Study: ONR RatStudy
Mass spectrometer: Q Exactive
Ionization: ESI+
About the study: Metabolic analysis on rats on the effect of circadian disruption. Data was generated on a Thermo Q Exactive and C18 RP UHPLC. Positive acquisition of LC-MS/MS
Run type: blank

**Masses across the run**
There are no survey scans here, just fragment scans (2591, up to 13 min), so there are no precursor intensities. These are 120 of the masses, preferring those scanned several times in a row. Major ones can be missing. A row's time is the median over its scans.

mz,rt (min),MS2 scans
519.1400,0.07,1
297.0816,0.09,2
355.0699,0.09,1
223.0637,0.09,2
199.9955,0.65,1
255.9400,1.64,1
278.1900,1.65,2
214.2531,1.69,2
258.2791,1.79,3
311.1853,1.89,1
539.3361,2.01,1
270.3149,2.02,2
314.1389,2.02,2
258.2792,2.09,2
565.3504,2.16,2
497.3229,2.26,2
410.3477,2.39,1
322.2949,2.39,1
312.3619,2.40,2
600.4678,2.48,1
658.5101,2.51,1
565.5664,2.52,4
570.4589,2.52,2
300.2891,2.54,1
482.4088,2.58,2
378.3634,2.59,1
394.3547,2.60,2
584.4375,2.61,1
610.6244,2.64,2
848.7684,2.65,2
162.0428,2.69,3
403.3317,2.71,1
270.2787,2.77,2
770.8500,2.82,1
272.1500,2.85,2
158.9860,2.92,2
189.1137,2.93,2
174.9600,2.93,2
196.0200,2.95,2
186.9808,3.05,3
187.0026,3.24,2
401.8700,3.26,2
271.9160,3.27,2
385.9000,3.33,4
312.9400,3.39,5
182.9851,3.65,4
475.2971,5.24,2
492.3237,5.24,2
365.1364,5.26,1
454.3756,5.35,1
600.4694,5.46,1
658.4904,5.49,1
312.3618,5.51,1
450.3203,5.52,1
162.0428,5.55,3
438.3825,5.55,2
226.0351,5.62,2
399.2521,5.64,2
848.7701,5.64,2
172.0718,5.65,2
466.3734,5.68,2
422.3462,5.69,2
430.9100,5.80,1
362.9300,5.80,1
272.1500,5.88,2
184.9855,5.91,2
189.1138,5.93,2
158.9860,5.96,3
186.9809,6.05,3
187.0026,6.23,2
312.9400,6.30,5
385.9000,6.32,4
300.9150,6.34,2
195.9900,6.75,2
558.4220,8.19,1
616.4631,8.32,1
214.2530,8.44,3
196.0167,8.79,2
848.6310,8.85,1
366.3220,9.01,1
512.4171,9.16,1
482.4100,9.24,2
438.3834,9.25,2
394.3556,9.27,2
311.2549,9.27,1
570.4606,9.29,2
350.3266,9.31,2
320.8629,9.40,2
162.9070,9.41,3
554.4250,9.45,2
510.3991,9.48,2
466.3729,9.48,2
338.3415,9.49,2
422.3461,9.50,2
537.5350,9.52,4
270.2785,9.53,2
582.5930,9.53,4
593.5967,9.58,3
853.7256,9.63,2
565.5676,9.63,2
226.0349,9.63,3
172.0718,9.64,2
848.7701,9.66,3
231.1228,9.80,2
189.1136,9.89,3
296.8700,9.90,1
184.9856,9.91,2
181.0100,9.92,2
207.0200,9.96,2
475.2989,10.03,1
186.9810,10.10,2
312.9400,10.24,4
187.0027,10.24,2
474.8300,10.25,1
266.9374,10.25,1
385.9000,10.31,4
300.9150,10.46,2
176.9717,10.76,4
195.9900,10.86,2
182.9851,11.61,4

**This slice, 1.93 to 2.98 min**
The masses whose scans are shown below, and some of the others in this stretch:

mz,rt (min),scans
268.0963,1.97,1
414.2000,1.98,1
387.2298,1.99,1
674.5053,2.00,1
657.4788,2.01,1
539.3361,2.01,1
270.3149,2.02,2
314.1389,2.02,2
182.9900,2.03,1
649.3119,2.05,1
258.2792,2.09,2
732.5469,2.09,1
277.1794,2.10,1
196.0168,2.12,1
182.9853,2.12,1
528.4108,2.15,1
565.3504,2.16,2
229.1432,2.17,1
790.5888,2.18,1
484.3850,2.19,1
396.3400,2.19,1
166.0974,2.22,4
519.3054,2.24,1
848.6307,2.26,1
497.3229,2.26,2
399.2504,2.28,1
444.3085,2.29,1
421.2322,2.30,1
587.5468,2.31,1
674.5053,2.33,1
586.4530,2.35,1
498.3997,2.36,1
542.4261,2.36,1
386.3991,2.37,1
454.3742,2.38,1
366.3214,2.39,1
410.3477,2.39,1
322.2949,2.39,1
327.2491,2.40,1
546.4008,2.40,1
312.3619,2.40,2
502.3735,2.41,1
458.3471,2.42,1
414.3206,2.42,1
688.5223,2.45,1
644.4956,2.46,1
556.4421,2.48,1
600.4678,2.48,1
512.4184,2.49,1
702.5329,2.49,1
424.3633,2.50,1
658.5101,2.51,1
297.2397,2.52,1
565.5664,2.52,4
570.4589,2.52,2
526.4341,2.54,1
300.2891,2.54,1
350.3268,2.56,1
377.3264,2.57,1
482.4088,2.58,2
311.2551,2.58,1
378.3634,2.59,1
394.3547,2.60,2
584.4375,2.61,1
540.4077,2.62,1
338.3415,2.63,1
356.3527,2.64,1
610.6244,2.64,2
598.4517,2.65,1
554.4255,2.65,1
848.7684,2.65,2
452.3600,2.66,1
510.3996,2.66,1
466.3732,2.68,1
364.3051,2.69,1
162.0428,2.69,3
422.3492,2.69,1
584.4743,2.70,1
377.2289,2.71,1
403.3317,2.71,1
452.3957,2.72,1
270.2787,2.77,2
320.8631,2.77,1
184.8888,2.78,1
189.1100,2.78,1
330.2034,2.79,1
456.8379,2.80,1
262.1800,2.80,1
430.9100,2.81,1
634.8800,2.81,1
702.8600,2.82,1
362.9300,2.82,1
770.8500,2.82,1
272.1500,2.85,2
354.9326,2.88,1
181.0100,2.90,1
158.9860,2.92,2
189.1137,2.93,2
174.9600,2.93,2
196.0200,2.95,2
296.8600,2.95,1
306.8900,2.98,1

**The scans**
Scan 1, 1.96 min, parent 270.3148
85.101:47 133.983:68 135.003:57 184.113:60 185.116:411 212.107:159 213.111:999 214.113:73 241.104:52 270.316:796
Best ion formula, uncertain: C18H40N+. A better scan would help confirm this.

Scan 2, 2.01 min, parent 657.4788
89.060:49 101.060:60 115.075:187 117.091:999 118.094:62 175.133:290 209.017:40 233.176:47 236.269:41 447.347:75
Likely PPG (11), CC(O)COC(C)COC(C)COC(C)COC(C)COC(C)COC(C)COC(C)COC(C)COC(C)COC(C)CO (C33H68O12, [M+H]+). (p = 0.82). Likely class: Organooxygen compounds.
Structure candidates for C33H68O12 [M+H]+, most likely first: PPG (11), CC(O)COC(C)COC(C)COC(C)COC(C)COC(C)COC(C)COC(C)COC(C)COC(C)COC(C)CO, p=0.82; other, p=0.18
Peak assignments: 89.060: C4H9O2+ from *COC(C)CO; 101.060: C5H9O2+; 115.075: C6H11O2+; 117.091: C6H13O2+; 175.133: C9H19O3+; 233.176: C12H25O4+

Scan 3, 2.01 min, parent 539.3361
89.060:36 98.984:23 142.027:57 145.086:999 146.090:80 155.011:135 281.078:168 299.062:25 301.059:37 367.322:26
Best ion formula, uncertain: C26H52O9P+.
Peak assignments: 145.086: C7H13O3+; 155.011: C3H8O5P+; 281.078: C10H18O7P+

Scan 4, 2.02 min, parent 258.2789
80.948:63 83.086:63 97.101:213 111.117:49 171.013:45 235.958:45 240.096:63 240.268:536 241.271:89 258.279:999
Likely formula C16H35NO ([M+H]+, ion C16H36NO+). A better scan would help confirm this. (p = 0.92).
Structure candidates for C16H35NO [M+H]+, most likely first: 1-aminohexadecan-2-ol, CCCCCCCCCCCCCCC(O)CN, p=0.20; other, p=0.80
Peak assignments: 83.086: C6H11+; 97.101: C7H13+; 111.117: C8H15+; 240.268: C16H34N+ (H2O lost); 258.279: precursor

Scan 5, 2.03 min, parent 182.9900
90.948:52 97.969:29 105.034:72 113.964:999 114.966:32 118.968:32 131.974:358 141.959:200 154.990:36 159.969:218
Likely inorganic or metal-containing ion. (p = 0.80)

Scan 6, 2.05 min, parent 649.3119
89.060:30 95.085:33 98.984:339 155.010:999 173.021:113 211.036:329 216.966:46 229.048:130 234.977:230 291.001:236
Best ion formula, uncertain: C27H55O13P2+. (p = 0.61).
Peak assignments: 98.984: H4O4P+; 155.010: C3H8O5P+; 173.021: C3H10O6P+; 211.036: C6H12O6P+; 216.966: C3H7O7P2+; 229.048: C6H14O7P+; 234.977: C3H9O8P2+; 291.001: C6H13O9P2+

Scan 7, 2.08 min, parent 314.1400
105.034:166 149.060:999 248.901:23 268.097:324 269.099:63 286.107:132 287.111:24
The ion is C18H20NO4+. (p = 1.00). Likely class: Coumarins and derivatives.
Peak assignments: 105.034: C7H5O+; 149.060: C9H9O2+; 268.097: C16H14NO3+ (C2H6O lost); 286.107: C16H16NO4+ (C2H4 lost)

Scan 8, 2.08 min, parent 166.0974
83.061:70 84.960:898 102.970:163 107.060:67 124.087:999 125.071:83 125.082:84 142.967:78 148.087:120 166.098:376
Best ion formula, uncertain: C8H12N3O+. (p = 0.68).
Structure candidates for C8H11N3O [M+H]+, most likely first: N-(4,6-dimethylpyrimidin-2-yl)acetamide, CC(=O)Nc1nc(C)cc(C)n1, p=0.04; 1-(4,6-dimethyl-1,3,5-triazin-2-yl)propan-2-one, CC(=O)Cc1nc(C)nc(C)n1, p=0.03; N-(2,6-dimethylpyrimidin-4-yl)acetamide, CC(=O)Nc1cc(C)nc(C)n1 (in silico), p=0.03; other, p=0.90
Peak assignments: 83.061: C4H7N2+ (C4H5NO lost); 107.060: C6H7N2+ (C2H5NO lost); 124.087: C6H10N3+ (C2H2O lost); 125.071: C6H9N2O+ (C2H3N lost); 148.087: C8H10N3+ (H2O lost); 166.098: precursor

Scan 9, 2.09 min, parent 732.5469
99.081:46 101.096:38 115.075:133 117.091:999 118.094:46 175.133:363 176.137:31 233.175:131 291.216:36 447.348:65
Tentatively PPG (12), CC(O)COC(C)COC(C)COC(C)COC(C)COC(C)COC(C)COC(C)COC(C)COC(C)COC(C)COC(C)CO (C36H74O13, [M+NH4]+). (p = 0.68). Likely class: Organooxygen compounds.
Structure candidates for C36H74O13 [M+NH4]+, most likely first: PPG (12), CC(O)COC(C)COC(C)COC(C)COC(C)COC(C)COC(C)COC(C)COC(C)COC(C)COC(C)COC(C)CO, p=0.68; OCCCOCCCOCCCOCCCOCCCOCCCOCCCOCCCOCCCOCCCOCCCOCCCO, p=0.05; other, p=0.27
Peak assignments: 99.081: C6H11O+; 115.075: C6H11O2+; 117.091: C6H13O2+; 175.133: C9H19O3+; 233.175: C12H25O4+

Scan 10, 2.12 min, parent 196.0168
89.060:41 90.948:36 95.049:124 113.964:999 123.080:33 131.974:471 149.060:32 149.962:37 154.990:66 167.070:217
Likely iron adduct ion: FeC6H10N3O+. (p = 0.83)

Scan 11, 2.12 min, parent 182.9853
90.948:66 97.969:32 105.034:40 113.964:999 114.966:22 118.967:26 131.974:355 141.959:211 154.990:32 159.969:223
Likely inorganic or metal-containing ion. (p = 0.80)

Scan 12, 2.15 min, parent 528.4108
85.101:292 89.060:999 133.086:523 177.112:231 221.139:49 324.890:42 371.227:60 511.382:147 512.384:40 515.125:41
Likely formula C26H54O9 ([M+NH4]+, ion C26H58NO9+). (p = 0.93). Likely class: Organooxygen compounds.
Structure candidates for C26H54O9 [M+NH4]+, most likely first: CCCCCCCCCCOCCOCCOCCOCCOCCOCCOCCOCCO, p=0.47; CC(C)CCCCCCCOCCOCCOCCOCCOCCOCCOCCOCCO, p=0.08; CCCCCC(CCC)COCCOCCOCCOCCOCCOCCOCCOCCO, p=0.04; other, p=0.41
Peak assignments: 85.101: C6H13+; 89.060: C4H9O2+; 133.086: C6H13O3+; 177.112: C8H17O4+; 221.139: C10H21O5+; 371.227: C16H35O9+; 511.382: C26H55O9+ (NH3 lost)

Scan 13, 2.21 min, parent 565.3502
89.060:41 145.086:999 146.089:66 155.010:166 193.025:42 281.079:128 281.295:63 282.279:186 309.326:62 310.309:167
Best ion formula, uncertain: C28H54O9P+.
Peak assignments: 89.060: C4H9O2+; 145.086: C7H13O3+; 155.010: C3H8O5P+; 193.025: C6H10O5P+; 281.079: C10H18O7P+

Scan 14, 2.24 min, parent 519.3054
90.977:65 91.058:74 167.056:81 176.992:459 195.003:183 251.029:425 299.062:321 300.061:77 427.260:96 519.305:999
A weak lead: LPG O-18:1, C24H49O8P, [M+Na]+. (p = 0.50).
Peak assignments: 176.992: C3H7NaO5P+; 195.003: C3H9NaO6P+; 251.029: C6H13NaO7P+; 519.305: precursor

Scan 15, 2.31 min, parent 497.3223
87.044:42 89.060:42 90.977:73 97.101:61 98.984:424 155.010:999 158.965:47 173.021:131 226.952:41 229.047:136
Appears at about the same time as scan 14, and the two masses fit one molecule, C24H49O8P, as [M+Na]+ there and [M+H]+ here. [M+H]+ of LPG O-18:1, C24H49O8P. (p = 0.93).
Peak assignments: 87.044: C4H7O2+; 89.060: C4H9O2+; 97.101: C7H13+; 98.984: H4O4P+; 155.010: C3H8O5P+; 173.021: C3H10O6P+; 229.047: C6H14O7P+

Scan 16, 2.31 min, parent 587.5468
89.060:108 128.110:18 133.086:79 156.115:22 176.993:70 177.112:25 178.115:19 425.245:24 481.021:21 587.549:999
Tentatively N-[2-(hexadecanoylamino)ethyl]octadecanamide, CCCCCCCCCCCCCCCCCC(=O)NCCNC(=O)CCCCCCCCCCCCCCC or a related isomer (C36H72N2O2, [M+Na]+). Another ion of the same compound would help confirm this. (p = 0.65)

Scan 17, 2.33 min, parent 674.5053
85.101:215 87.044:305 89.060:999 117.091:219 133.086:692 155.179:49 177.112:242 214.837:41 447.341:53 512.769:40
Tentatively CCCCCCCCCCCOCCOCCOCCOCCOCCOCCOCCOCCOCCOCCOCCO or a related isomer (C33H68O12, [M+NH4]+). (p = 0.60). Likely class: Organooxygen compounds.
Peak assignments: 85.101: C6H13+; 87.044: C4H7O2+; 89.060: C4H9O2+; 117.091: C6H13O2+; 133.086: C6H13O3+; 155.179: C11H23+; 177.112: C8H17O4+

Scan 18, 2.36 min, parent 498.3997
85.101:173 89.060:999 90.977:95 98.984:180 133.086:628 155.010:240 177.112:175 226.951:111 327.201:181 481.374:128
Tentatively CCCCCCCCCCCOCCOCCOCCOCCOCCOCCOCCO or a related isomer (C25H52O8, [M+NH4]+). (p = 0.51). Likely class: Organooxygen compounds.
Structure candidates for C25H52O8 [M+NH4]+, most likely first: CCCCCCCCCCCOCCOCCOCCOCCOCCOCCOCCO, p=0.50; other, p=0.50
Peak assignments: 85.101: C6H13+; 89.060: C4H9O2+; 133.086: C6H13O3+; 177.112: C8H17O4+; 327.201: C14H31O8+; 481.374: C25H53O8+ (NH3 lost)

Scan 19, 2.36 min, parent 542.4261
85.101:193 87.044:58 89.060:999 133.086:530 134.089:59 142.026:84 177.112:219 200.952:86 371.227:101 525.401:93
Likely formula C27H56O9 ([M+NH4]+, ion C27H60NO9+). (p = 0.92). Likely class: Organooxygen compounds. A better scan would help confirm this.
Structure candidates for C27H56O9 [M+NH4]+, most likely first: CCCCCCCCCCCOCCOCCOCCOCCOCCOCCOCCOCCO, p=0.16; CCCCCCCCCC(C)OCCOCCOCCOCCOCCOCCOCCOCCO (in silico), p=0.09; CCCCCCCCC(CC)OCCOCCOCCOCCOCCOCCOCCOCCO (in silico), p=0.04; other, p=0.71
Peak assignments: 85.101: C6H13+; 87.044: C4H7O2+; 89.060: C4H9O2+; 133.086: C6H13O3+; 177.112: C8H17O4+; 371.227: C16H35O9+; 525.401: C27H57O9+ (NH3 lost)

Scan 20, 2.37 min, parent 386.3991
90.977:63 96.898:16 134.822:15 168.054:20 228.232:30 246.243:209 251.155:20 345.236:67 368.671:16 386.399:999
The ion is C24H52NO2+. (p = 0.99).
Peak assignments: 228.232: C14H30NO+; 246.243: C14H32NO2+; 386.399: precursor

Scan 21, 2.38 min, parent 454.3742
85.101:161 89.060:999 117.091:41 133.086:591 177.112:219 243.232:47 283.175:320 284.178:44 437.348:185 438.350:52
Likely formula C23H48O7 ([M+NH4]+, ion C23H52NO7+). (p = 0.95).
Structure candidates for C23H48O7 [M+NH4]+, most likely first: CCCCCCCCCCCOCCOCCOCCOCCOCCOCCO, p=0.13; CCCCCCCCCC(C)OCCOCCOCCOCCOCCOCCO (in silico), p=0.11; CCCCCCC(CCCC)OCCOCCOCCOCCOCCOCCO, p=0.03; CCCCCCCCC(CC)OCCOCCOCCOCCOCCOCCO (in silico), p=0.03; other, p=0.70
Peak assignments: 85.101: C6H13+; 89.060: C4H9O2+; 117.091: C6H13O2+; 133.086: C6H13O3+; 177.112: C8H17O4+; 243.232: C15H31O2+; 283.175: C12H27O7+; 437.348: C23H49O7+ (NH3 lost)

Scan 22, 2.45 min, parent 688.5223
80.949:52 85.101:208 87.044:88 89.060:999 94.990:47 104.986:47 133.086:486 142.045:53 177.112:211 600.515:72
Likely formula C34H70O12 ([M+NH4]+, ion C34H74NO12+). (p = 0.85). Likely class: Organooxygen compounds.
Structure candidates for C34H70O12 [M+NH4]+, most likely first: CCCCCCCCCCCCOCCOCCOCCOCCOCCOCCOCCOCCOCCOCCOCCO, p=0.36; CCCCCCCCCCC(C)OCCOCCOCCOCCOCCOCCOCCOCCOCCOCCOCCO (in silico), p=0.04; other, p=0.60
Peak assignments: 85.101: C6H13+; 87.044: C4H7O2+; 89.060: C4H9O2+; 133.086: C6H13O3+; 177.112: C8H17O4+

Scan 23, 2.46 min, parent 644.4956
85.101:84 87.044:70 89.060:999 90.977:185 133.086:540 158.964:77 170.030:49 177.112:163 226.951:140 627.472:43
Likely formula C32H66O11 ([M+NH4]+, ion C32H70NO11+). (p = 0.92). Likely class: Organooxygen compounds.
Structure candidates for C32H66O11 [M+NH4]+, most likely first: CCCCCCCCCCCCOCCOCCOCCOCCOCCOCCOCCOCCOCCOCCO, p=0.62; other, p=0.38
Peak assignments: 85.101: C6H13+; 87.044: C4H7O2+; 89.060: C4H9O2+; 133.086: C6H13O3+; 170.030: C3H8NO7+; 177.112: C8H17O4+

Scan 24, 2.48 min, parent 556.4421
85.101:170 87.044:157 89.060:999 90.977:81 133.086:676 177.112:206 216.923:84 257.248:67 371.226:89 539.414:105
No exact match. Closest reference: Polidocanol, CCCCCCCCCCCCOCCOCCOCCOCCOCCOCCOCCOCCOCCO ([M+NH4]+ 600.4681), shifted by -44.0262 (-C2H4O). So [M+NH4]+ of C28H58O9. Treat the relationship as a lead only.
Peak assignments: 85.101: C6H13+; 87.044: C4H7O2+; 89.060: C4H9O2+; 133.086: C6H13O3+; 177.112: C8H17O4+; 257.248: C16H33O2+; 371.226: C16H35O9+; 539.414: C28H59O9+ (NH3 lost)

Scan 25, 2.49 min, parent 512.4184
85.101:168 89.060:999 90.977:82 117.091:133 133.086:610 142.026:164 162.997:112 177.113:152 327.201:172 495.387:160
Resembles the [M+NH4]+ spectrum of Polidocanol (CCCCCCCCCCCCOCCOCCOCCOCCOCCOCCOCCOCCOCCO, m/z 600.4681); the precursor differs by -C4H8O2. So [M+NH4]+ of C26H54O8. The formula is firmer than the structure.
Peak assignments: 85.101: C6H13+; 89.060: C4H9O2+; 117.091: C6H13O2+; 133.086: C6H13O3+; 177.113: C8H17O4+; 327.201: C14H31O8+; 495.387: C26H55O8+ (NH3 lost)

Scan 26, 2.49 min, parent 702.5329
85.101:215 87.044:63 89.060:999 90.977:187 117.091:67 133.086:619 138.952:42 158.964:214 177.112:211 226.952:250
Tentatively CCCCCCCCCCCCCOCCOCCOCCOCCOCCOCCOCCOCCOCCOCCOCCO or a related isomer (C35H72O12, [M+NH4]+). (p = 0.59). Likely class: Organooxygen compounds.
Peak assignments: 85.101: C6H13+; 87.044: C4H7O2+; 89.060: C4H9O2+; 117.091: C6H13O2+; 133.086: C6H13O3+; 177.112: C8H17O4+

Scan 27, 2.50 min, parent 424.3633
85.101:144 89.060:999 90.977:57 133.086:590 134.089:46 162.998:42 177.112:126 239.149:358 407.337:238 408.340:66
[M+NH4]+ of C22H46O6: Laureth-5, CCCCCCCCCCCCOCCOCCOCCOCCOCCO, or an isomer much like it. (p = 0.94). Likely class: Organooxygen compounds.
Structure candidates for C22H46O6 [M+NH4]+, most likely first: Laureth-5, CCCCCCCCCCCCOCCOCCOCCOCCOCCO, p=0.40; other, p=0.60
Peak assignments: 85.101: C6H13+; 239.149: C10H23O6+; 407.337: C22H47O6+ (NH3 lost)

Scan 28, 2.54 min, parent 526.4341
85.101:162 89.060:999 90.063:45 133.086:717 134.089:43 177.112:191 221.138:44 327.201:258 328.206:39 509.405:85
Likely formula C27H56O8 ([M+NH4]+, ion C27H60NO8+). (p = 0.97). Likely class: Organooxygen compounds.
Structure candidates for C27H56O8 [M+NH4]+, most likely first: CCCCCCCCCCCCCOCCOCCOCCOCCOCCOCCOCCO, p=0.19; CCCCCCCCCCCC(C)OCCOCCOCCOCCOCCOCCOCCO (in silico), p=0.10; other, p=0.71
Peak assignments: 85.101: C6H13+; 327.201: C14H31O8+; 509.405: C27H57O8+ (NH3 lost)

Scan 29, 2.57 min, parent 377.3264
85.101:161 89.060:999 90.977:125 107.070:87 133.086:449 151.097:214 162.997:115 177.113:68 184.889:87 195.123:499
Likely formula C21H44O5 ([M+H]+, ion C21H45O5+). (p = 0.97). Likely class: Organooxygen compounds.
Structure candidates for C21H44O5 [M+H]+, most likely first: 2-[2-[2-(2-tridecoxyethoxy)ethoxy]ethoxy]ethanol, CCCCCCCCCCCCCOCCOCCOCCOCCO, p=0.46; 2-[2-[2-[2-(11-methyldodecoxy)ethoxy]ethoxy]ethoxy]ethanol, CC(C)CCCCCCCCCCOCCOCCOCCOCCO, p=0.03; other, p=0.51
Peak assignments: 85.101: C6H13+; 107.070: C4H11O3+; 151.097: C6H15O4+; 195.123: C8H19O5+

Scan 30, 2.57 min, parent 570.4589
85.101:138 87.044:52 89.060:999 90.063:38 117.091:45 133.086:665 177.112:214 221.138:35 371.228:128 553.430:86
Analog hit: Polidocanol | CCCCCCCCCCCCOCCOCCOCCOCCOCCOCCOCCOCCOCCO | [M+NH4]+ | delta -30.0106 | -CH2O. So [M+NH4]+ of C29H60O9. The formula is firmer than the structure.
Peak assignments: 85.101: C6H13+; 87.044: C4H7O2+; 89.060: C4H9O2+; 117.091: C6H13O2+; 133.086: C6H13O3+; 177.112: C8H17O4+; 221.138: C10H21O5+; 371.228: C16H35O9+; 553.430: C29H61O9+ (NH3 lost)

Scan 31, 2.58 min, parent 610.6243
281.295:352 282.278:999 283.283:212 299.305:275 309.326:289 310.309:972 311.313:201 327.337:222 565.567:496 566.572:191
Best ion formula, uncertain: C38H80N3O2+. Another ion of the same compound would help confirm this. (p = 0.73).
Peak assignments: 281.295: C18H37N2+; 282.278: C18H36NO+; 299.305: C18H39N2O+; 309.326: C20H41N2+; 310.309: C20H40NO+; 327.337: C20H43N2O+; 565.567: C36H73N2O2+ (C2H7N lost)

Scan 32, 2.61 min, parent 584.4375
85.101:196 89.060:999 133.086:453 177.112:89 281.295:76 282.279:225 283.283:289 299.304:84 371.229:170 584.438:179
Best ion formula, uncertain: C29H62NO10+. (p = 0.58).
Peak assignments: 85.101: C6H13+; 89.060: C4H9O2+; 133.086: C6H13O3+; 177.112: C8H17O4+; 282.279: C18H36NO+; 371.229: C16H35O9+; 584.438: precursor

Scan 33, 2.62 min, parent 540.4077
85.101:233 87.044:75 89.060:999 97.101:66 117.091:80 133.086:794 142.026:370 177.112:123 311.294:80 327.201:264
Likely formula C27H54O9 ([M+NH4]+, ion C27H58NO9+). (p = 0.91).
Peak assignments: 85.101: C6H13+; 87.044: C4H7O2+; 89.060: C4H9O2+; 97.101: C7H13+; 117.091: C6H13O2+; 133.086: C6H13O3+; 142.026: C6H6O4+•; 177.112: C8H17O4+; 327.201: C14H31O8+

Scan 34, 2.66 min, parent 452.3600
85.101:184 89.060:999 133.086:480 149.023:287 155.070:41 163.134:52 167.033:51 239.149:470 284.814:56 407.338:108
Likely formula C23H46O7 ([M+NH4]+, ion C23H50NO7+). (p = 0.90). Likely class: Carboxylic acids and derivatives.
Structure candidates for C23H46O7 [M+NH4]+, most likely first: C=CCCCCCCCCCOCCOCCOCCOCCOCCOCCO, p=0.08; CCCCCCCCCCCCOCCOCCOCCOCCOCCOC=O (in silico), p=0.08; other, p=0.84
Peak assignments: 85.101: C6H13+; 89.060: C4H9O2+; 133.086: C6H13O3+; 155.070: C8H11O3+; 163.134: C8H19O3+; 239.149: C10H23O6+; 407.338: C22H47O6+ (CH3NO lost)

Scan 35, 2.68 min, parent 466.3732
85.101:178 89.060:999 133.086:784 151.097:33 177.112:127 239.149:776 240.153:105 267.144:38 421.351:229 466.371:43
Likely formula C24H48O7 ([M+NH4]+, ion C24H52NO7+). (p = 0.96). Likely class: Carboxylic acids and derivatives.
Peak assignments: 85.101: C6H13+; 239.149: C10H23O6+; 421.351: C23H49O6+ (CH3NO lost); 466.371: precursor

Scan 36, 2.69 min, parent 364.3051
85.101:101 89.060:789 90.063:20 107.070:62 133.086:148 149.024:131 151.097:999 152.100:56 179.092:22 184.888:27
Likely formula C19H38O5 ([M+NH4]+, ion C19H42NO5+). (p = 0.95).
Peak assignments: 85.101: C6H13+; 107.070: C4H11O3+; 151.097: C6H15O4+

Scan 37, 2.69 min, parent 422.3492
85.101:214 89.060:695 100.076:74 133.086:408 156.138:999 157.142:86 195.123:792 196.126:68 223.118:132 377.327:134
Best ion formula, uncertain: C22H48NO6+. (p = 0.86). Likely class: Carboxylic acids and derivatives.
Peak assignments: 85.101: C6H13+; 156.138: C9H18NO+; 195.123: C8H19O5+; 223.118: C9H19O6+; 377.327: C21H45O5+ (CH3NO lost)

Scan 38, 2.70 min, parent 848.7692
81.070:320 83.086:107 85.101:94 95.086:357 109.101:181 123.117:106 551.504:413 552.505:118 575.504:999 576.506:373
triacylglycerol; TG 50:2; C53H98O6; [M+NH4]+.
Peak assignments: 81.070: C6H9+; 83.086: C6H11+; 85.101: C6H13+; 95.086: C7H11+; 109.101: C8H13+; 123.117: C9H15+; 551.504: C35H67O4+; 575.504: C37H67O4+

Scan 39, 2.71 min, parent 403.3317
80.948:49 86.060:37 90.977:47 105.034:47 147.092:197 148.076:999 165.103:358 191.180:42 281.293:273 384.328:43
Likely formula C25H42N2O2 ([M+H]+, ion C25H43N2O2+). (p = 0.99). Likely class: Benzene and substituted derivatives.
Peak assignments: 105.034: C7H5O+; 147.092: C9H11N2+; 148.076: C9H10NO+; 165.103: C9H13N2O+; 191.180: C14H23+

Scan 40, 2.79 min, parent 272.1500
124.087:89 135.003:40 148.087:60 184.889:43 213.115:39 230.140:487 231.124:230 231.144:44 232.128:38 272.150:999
Best ion formula, uncertain: C14H18N5O+. Another ion of the same compound would help confirm this. (p = 0.89).
Peak assignments: 124.087: C6H10N3+; 148.087: C8H10N3+; 230.140: C12H16N5+ (C2H2O lost); 231.124: C12H15N4O+ (C2H3N lost); 272.150: precursor

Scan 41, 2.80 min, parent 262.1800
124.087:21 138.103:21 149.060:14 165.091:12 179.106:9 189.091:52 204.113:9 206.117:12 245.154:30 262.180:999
Likely formula C16H23NO2 ([M+H]+, ion C16H24NO2+). (p = 0.70).
Peak assignments: 149.060: C9H9O2+; 165.091: C10H13O2+ (C6H11N lost); 179.106: C11H15O2+ (C5H9N lost); 189.091: C12H13O2+ (C4H11N lost); 206.117: C12H16NO2+ (C4H8 lost); 245.154: C16H21O2+ (NH3 lost); 262.180: precursor

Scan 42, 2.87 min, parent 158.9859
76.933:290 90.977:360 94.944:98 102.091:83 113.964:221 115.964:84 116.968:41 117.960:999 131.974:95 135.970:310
Likely inorganic or metal-containing ion. (p = 0.80)

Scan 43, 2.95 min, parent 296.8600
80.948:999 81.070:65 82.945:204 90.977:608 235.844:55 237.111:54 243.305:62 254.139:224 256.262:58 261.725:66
Likely inorganic or metal-containing ion. (p = 0.80)

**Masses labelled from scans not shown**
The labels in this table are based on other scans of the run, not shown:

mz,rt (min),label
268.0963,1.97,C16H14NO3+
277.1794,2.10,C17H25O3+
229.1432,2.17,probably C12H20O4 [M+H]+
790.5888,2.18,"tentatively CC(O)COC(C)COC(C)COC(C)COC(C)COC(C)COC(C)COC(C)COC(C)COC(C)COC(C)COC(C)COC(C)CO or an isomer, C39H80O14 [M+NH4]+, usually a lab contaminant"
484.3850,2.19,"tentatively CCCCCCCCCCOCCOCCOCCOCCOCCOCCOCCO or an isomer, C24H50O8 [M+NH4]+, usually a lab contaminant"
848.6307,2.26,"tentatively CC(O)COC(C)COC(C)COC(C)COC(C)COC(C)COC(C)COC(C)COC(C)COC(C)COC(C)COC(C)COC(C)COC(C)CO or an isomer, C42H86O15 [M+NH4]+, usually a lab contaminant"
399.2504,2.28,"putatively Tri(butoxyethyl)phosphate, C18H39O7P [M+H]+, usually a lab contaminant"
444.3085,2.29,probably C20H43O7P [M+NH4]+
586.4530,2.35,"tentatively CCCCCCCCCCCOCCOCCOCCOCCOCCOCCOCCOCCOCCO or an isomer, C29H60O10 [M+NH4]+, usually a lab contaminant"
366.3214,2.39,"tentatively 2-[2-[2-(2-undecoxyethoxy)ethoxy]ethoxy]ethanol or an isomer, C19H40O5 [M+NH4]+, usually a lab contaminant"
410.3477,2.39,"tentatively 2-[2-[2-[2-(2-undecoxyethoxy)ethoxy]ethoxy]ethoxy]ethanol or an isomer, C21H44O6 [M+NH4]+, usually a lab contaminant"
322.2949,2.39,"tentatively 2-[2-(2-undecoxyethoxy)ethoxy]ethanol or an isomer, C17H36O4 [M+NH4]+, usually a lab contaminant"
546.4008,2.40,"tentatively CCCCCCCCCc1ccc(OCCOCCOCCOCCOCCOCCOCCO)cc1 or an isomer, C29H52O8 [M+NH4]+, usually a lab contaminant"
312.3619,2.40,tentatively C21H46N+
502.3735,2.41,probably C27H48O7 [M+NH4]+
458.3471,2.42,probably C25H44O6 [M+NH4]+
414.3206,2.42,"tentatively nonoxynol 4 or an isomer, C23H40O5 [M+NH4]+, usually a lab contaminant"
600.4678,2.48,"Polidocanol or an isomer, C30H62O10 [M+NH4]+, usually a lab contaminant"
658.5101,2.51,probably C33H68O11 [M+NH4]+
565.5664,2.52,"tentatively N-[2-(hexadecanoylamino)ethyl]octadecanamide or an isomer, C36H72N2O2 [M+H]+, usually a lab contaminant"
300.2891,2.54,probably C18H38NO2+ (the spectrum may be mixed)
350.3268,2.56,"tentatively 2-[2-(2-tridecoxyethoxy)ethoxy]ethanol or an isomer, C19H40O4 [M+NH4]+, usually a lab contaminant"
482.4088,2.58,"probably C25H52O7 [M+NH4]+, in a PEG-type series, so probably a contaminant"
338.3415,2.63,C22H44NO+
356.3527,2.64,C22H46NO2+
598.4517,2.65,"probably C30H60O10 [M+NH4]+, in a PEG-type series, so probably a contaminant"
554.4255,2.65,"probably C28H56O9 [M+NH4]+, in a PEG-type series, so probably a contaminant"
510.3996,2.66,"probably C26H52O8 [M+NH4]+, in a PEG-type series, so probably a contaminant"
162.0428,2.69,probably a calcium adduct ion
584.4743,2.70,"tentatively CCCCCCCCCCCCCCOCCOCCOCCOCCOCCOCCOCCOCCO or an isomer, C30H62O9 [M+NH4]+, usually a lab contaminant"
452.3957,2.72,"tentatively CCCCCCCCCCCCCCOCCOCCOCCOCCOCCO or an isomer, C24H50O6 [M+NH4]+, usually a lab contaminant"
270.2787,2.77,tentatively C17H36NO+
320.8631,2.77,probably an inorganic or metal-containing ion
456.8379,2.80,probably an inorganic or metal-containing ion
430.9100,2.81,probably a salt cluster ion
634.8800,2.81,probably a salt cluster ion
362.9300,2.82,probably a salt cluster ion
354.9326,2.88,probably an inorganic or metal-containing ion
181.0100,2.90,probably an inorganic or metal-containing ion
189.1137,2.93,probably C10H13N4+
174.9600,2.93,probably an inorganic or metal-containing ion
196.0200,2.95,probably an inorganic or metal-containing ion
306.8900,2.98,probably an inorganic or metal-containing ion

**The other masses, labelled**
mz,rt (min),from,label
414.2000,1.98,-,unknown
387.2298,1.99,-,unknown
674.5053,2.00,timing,"probably [M+NH4]+ of the molecule that gives 657.4788 (likely PPG (11)), usually a lab contaminant"
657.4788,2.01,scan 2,"likely PPG (11), C33H68O12 [M+H]+, usually a lab contaminant"
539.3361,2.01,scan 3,tentatively C26H52O9P+
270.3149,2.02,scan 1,tentatively C18H40N+
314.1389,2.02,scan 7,C18H20NO4+
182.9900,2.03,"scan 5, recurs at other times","probably an inorganic or metal-containing ion (perhaps background, or a peak's tail)"
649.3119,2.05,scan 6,tentatively C27H55O13P2+
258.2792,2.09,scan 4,probably C16H35NO [M+H]+
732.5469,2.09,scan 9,"tentatively PPG (12), C36H74O13 [M+NH4]+, usually a lab contaminant"
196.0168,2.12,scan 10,probably an iron adduct ion
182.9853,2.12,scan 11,probably an inorganic or metal-containing ion
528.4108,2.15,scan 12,probably C26H54O9 [M+NH4]+
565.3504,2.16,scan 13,tentatively C28H54O9P+
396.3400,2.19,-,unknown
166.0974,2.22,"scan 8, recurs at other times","tentatively C8H12N3O+ (perhaps background, or a peak's tail)"
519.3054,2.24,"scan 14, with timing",probably [M+Na]+ of the molecule that gives 497.3229 (LPG O-18:1)
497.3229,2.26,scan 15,"LPG O-18:1, C24H49O8P [M+H]+"
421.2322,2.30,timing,"probably [M+Na]+ of the molecule that gives 399.2504 (putatively Tri(butoxyethyl)phosphate), usually a lab contaminant"
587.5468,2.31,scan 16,"tentatively N-[2-(hexadecanoylamino)ethyl]octadecanamide or an isomer, C36H72N2O2 [M+Na]+, usually a lab contaminant"
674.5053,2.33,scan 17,"tentatively CCCCCCCCCCCOCCOCCOCCOCCOCCOCCOCCOCCOCCOCCOCCO or an isomer, C33H68O12 [M+NH4]+, usually a lab contaminant"
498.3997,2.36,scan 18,"tentatively CCCCCCCCCCCOCCOCCOCCOCCOCCOCCOCCO or an isomer, C25H52O8 [M+NH4]+, usually a lab contaminant"
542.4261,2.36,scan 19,"probably C27H56O9 [M+NH4]+, in a PEG-type series, so probably a contaminant"
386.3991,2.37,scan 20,C24H52NO2+
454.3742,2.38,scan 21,"probably C23H48O7 [M+NH4]+, in a PEG-type series, so probably a contaminant"
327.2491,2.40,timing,"probably [M+Na]+ of the molecule that gives 322.2949 (tentatively 2-[2-(2-undecoxyethoxy)ethoxy]ethanol or an isomer), usually a lab contaminant"
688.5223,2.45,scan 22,"probably C34H70O12 [M+NH4]+, in a PEG-type series, so probably a contaminant"
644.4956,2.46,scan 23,"probably C32H66O11 [M+NH4]+, in a PEG-type series, so probably a contaminant"
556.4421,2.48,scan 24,"probably C28H58O9 [M+NH4]+, in a PEG-type series, so probably a contaminant"
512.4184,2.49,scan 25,"probably C26H54O8 [M+NH4]+, in a PEG-type series, so probably a contaminant"
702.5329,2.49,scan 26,"tentatively CCCCCCCCCCCCCOCCOCCOCCOCCOCCOCCOCCOCCOCCOCCOCCO or an isomer, C35H72O12 [M+NH4]+, usually a lab contaminant"
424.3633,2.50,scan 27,"Laureth-5 or an isomer, C22H46O6 [M+NH4]+, usually a lab contaminant"
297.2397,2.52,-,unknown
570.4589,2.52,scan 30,"probably C29H60O9 [M+NH4]+, in a PEG-type series, so probably a contaminant"
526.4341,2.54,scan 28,"probably C27H56O8 [M+NH4]+, in a PEG-type series, so probably a contaminant"
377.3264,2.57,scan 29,probably C21H44O5 [M+H]+
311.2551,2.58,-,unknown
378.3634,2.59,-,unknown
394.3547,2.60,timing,probably [M+NH4]+ of the molecule that gives 377.3264 (C21H44O5)
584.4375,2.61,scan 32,tentatively C29H62NO10+
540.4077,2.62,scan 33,probably C27H54O9 [M+NH4]+
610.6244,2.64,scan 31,tentatively C38H80N3O2+
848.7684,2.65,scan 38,"TG 50:2, C53H98O6 [M+NH4]+"
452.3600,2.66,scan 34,probably C23H46O7 [M+NH4]+
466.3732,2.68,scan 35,"probably C24H48O7 [M+NH4]+, in a PEG-type series, so probably a contaminant"
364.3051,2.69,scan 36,probably C19H38O5 [M+NH4]+
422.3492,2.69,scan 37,"tentatively C22H48NO6+, in a PEG-type series, so probably a contaminant"
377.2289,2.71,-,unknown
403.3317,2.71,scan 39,probably C25H42N2O2 [M+H]+
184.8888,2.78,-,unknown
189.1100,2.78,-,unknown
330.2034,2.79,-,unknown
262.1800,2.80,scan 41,probably C16H23NO2 [M+H]+
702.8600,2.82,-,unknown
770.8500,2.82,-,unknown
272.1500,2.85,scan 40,tentatively C14H18N5O+
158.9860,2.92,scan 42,probably an inorganic or metal-containing ion
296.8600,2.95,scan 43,probably an inorganic or metal-containing ion

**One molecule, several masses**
- At 2.01 min, 2 masses probably come from one molecule, likely PPG (11) (C33H68O12), usually a lab contaminant: 657.4788 [M+H]+ and 674.5053 [M+NH4]+.
- At 2.26 min, 2 masses probably come from one molecule, LPG O-18:1 (C24H49O8P): 497.3229 [M+H]+ and 519.3054 [M+Na]+.
- At 2.28 min, 2 masses probably come from one molecule, putatively Tri(butoxyethyl)phosphate (C18H39O7P), usually a lab contaminant: 399.2504 [M+H]+ and 421.2322 [M+Na]+.
- At 2.39 min, 2 masses probably come from one molecule, tentatively 2-[2-(2-undecoxyethoxy)ethoxy]ethanol or an isomer (C17H36O4), usually a lab contaminant: 322.2949 [M+NH4]+ and 327.2491 [M+Na]+.
- At 2.57 min, 2 masses probably come from one molecule, C21H44O5: 377.3264 [M+H]+ and 394.3547 [M+NH4]+.